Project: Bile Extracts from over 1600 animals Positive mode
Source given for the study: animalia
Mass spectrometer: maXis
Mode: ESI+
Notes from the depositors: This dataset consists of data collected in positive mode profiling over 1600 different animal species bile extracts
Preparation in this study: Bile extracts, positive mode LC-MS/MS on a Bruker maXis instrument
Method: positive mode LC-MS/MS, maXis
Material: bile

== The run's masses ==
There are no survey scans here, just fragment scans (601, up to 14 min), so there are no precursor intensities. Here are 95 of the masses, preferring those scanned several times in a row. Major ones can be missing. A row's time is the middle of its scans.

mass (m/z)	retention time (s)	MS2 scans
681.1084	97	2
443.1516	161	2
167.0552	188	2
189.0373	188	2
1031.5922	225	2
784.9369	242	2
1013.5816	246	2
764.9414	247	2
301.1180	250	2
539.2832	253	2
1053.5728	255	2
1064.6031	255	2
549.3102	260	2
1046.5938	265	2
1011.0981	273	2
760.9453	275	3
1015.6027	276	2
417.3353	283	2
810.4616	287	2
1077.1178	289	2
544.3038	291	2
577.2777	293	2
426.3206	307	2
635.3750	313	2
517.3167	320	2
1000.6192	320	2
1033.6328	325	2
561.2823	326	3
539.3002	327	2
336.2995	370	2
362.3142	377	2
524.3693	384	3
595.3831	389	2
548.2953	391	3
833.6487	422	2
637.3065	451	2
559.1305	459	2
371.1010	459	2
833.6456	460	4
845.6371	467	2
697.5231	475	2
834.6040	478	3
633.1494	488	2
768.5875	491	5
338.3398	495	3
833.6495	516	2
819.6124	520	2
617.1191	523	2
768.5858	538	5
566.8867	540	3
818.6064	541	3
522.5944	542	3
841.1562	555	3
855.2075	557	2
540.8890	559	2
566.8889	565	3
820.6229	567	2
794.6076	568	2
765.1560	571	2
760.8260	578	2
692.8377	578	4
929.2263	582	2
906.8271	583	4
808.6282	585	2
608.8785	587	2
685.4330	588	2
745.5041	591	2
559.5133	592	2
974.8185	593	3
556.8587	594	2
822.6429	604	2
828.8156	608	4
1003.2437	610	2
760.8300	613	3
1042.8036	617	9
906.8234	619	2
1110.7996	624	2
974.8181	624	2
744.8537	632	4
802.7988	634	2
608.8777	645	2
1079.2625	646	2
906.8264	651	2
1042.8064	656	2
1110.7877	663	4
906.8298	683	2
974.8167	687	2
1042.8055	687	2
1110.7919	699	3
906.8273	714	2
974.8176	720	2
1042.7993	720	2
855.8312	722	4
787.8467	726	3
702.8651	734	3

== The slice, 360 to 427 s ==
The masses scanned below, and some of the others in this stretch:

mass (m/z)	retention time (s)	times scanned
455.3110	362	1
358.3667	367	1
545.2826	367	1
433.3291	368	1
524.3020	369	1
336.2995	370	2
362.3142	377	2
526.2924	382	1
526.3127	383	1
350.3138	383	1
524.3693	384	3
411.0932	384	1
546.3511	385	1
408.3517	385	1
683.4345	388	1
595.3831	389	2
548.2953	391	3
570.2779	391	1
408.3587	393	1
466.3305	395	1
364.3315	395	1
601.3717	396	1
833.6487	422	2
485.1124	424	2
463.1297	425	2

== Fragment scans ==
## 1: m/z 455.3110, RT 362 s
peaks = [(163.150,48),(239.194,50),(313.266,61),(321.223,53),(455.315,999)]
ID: Best ion formula, uncertain: C29H43O4+. A better scan would help confirm this.

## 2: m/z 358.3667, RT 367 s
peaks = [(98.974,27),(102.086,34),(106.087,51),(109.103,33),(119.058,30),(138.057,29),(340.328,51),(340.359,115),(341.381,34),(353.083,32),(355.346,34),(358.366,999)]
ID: Composition C22H48NO2+; not identified further.

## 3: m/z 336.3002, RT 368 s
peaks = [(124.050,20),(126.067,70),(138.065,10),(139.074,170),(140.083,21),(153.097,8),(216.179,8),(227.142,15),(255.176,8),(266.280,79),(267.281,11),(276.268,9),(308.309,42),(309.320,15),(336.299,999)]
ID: C20H38N3O+; most likely C20H37N3O as [M+H]+. No structure assigned.
Peaks:
336.299: C20H38N3O+ (precursor)
276.268: C19H34N+
140.083: C6H10N3O+
138.065: C6H8N3O+
126.067: C5H8N3O+
124.050: C5H6N3O+

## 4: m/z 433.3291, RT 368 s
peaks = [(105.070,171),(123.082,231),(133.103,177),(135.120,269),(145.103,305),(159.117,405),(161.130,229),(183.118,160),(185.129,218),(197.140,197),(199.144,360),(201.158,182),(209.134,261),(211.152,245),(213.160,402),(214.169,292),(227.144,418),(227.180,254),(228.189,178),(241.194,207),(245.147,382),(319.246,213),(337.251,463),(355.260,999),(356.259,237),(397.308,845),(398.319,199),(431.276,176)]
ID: Best ion formula, uncertain: C27H45O4+. A better scan would help confirm this.

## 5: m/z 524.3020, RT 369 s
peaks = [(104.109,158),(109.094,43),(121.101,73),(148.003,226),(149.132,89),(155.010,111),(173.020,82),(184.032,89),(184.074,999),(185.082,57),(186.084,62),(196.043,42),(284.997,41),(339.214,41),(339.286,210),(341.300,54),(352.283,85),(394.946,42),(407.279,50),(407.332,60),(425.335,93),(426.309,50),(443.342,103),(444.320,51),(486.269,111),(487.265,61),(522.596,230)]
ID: Best ion formula, uncertain: C24H47NO9P+. A better scan would help confirm this.
Peaks:
407.332: C22H47O6+
352.283: C21H38NO3+
339.214: C19H31O5+
184.074: C5H15NO4P+
173.020: C3H10O6P+
155.010: C3H8O5P+
149.132: C11H17+
121.101: C9H13+

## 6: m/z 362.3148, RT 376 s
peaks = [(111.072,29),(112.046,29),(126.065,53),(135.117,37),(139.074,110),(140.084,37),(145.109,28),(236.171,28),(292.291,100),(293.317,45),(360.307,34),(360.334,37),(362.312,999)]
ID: Best ion formula, uncertain: C20H41N3NaO+. This ion alone may not settle the call.

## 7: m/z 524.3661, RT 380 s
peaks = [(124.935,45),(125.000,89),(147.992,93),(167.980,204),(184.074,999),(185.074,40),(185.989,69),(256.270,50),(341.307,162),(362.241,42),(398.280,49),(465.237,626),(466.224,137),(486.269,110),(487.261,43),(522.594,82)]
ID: Composition C26H55NO7P+; not identified further. Likely class: Glycerophospholipids.
Peaks:
184.074: C5H15NO4P+
125.000: C2H6O4P+

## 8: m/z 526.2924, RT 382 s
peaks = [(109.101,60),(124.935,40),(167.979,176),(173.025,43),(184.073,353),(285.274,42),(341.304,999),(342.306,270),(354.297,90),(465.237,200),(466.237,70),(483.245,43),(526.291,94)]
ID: Best ion formula, uncertain: C27H45NO7P+. The call may need more than this one scan.
Peaks:
526.291: C27H45NO7P+ (precursor)
466.237: C24H37NO6P+
465.237: C25H38O6P+
354.297: C21H40NO3+
341.304: C21H41O3+
184.073: C5H15NO4P+
109.101: C8H13+

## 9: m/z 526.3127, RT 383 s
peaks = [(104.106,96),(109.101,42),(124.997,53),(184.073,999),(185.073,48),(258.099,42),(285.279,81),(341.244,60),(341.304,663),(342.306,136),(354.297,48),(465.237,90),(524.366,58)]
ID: Tentatively the lipid LPS 18:0 (C24H48NO9P, [M+H]+).
Peaks:
354.297: C21H40NO3+
341.304: C21H41O3+
285.279: C18H37O2+
184.073: C5H15NO4P+
109.101: C8H13+
104.106: C5H14NO+

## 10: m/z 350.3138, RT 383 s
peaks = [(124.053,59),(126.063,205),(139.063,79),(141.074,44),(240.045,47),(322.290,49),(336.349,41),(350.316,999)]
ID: Best ion formula, uncertain: C21H40N3O+. A better scan would help confirm this.

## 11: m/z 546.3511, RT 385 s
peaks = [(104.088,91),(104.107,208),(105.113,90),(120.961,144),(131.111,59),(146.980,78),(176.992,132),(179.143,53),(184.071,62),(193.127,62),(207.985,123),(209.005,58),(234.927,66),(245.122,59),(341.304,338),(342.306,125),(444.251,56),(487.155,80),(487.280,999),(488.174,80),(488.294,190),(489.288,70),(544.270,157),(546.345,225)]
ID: Tentatively the lipid LPC 18:0 (C26H54NO7P, [M+Na]+).
Peaks:
487.280: C23H45NaO7P+
444.251: C20H40NNaO6P+
341.304: C21H41O3+
179.143: C12H19O+
176.992: C3H7NaO5P+
146.980: C2H5NaO4P+
104.107: C5H14NO+

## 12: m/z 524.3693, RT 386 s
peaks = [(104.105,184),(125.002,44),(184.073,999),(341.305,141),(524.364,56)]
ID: Elutes with scan 11, and the two masses fit one molecule, C26H54NO7P, as [M+Na]+ there and [M+H]+ here. That would make the ion C26H55NO7P+.
Peaks:
524.364: C26H55NO7P+ (precursor)
341.305: C21H41O3+
184.073: C5H15NO4P+

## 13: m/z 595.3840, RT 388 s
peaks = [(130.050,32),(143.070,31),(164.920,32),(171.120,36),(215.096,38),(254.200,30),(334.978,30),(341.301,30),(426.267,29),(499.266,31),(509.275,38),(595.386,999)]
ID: Best ion formula, uncertain: C31H56NaO9+. This ion alone may not settle the call.

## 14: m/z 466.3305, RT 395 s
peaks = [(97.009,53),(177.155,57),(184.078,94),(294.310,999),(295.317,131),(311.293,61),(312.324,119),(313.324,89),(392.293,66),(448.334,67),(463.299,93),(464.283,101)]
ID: Composition C23H49NO6P+; not identified further. A better scan would help confirm this.

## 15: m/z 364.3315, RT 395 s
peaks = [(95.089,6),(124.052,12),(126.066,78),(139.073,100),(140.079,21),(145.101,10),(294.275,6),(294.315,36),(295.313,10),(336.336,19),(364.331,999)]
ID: Mass differences fit CO to 336.336. Small ions: 145.101 C11H13+. Tentative formulas, best first: C22H42N3O+ 0.28. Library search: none.

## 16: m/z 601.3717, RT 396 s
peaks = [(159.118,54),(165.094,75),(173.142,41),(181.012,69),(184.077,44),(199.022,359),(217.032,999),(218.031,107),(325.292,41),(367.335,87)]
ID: Best ion formula, uncertain: C33H54NaO8+. A better scan would help confirm this.
Peaks:
199.022: C6H8NaO6+
181.012: C8H5O5+

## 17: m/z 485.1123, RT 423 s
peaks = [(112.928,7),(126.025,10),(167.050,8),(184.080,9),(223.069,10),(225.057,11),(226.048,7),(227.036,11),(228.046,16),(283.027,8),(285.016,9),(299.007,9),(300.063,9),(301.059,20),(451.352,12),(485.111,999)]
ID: Best ion formula, uncertain: C23H21F3N2NaO3S+. This ion alone may not settle the call.

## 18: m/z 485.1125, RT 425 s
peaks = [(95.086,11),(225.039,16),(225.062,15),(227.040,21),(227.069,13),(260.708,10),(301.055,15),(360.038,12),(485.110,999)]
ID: Composition C23H21F3N2NaO3S+; not identified further. This ion alone may not settle the call.
Peaks:
485.110: C23H21F3N2NaO3S+ (precursor)
95.086: C7H11+

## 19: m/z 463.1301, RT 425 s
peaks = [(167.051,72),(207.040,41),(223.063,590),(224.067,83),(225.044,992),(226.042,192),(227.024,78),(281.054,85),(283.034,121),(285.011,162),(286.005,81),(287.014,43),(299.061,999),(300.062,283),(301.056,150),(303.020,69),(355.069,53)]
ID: Reads as siloxane background ion.

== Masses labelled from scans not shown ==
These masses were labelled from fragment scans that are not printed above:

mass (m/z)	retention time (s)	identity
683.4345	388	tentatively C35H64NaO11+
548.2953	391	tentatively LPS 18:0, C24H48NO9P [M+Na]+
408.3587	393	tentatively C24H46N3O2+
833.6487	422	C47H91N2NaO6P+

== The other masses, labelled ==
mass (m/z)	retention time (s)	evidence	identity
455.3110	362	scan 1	tentatively C29H43O4+
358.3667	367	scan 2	probably C22H48NO2+
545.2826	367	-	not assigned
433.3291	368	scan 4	tentatively C27H45O4+
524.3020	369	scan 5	tentatively C24H47NO9P+
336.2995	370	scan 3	probably C20H37N3O [M+H]+
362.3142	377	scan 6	tentatively C20H41N3NaO+
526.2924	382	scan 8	tentatively C27H45NO7P+
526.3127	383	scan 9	tentatively LPS 18:0, C24H48NO9P [M+H]+
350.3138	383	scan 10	tentatively C21H40N3O+
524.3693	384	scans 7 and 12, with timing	probably [M+H]+ of the molecule that gives 546.3511 (tentatively LPC 18:0)
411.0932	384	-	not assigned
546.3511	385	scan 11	tentatively LPC 18:0, C26H54NO7P [M+Na]+
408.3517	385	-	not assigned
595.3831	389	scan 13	tentatively C31H56NaO9+
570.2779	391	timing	probably [M+2Na-H]+ of the molecule that gives 548.2953 (tentatively LPS 18:0)
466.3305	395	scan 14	probably C23H49NO6P+
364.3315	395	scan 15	not assigned
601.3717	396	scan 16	tentatively C33H54NaO8+
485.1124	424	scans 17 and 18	tentatively C23H21F3N2NaO3S+
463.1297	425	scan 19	probably a siloxane background ion

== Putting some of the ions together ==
- At 385 s, 2 masses probably come from one molecule, tentatively LPC 18:0 (C26H54NO7P): 546.3511 [M+Na]+ and 524.3693 [M+H]+.
- At 391 s, 2 masses probably come from one molecule, tentatively LPS 18:0 (C24H48NO9P): 548.2953 [M+Na]+ and 570.2779 [M+2Na-H]+.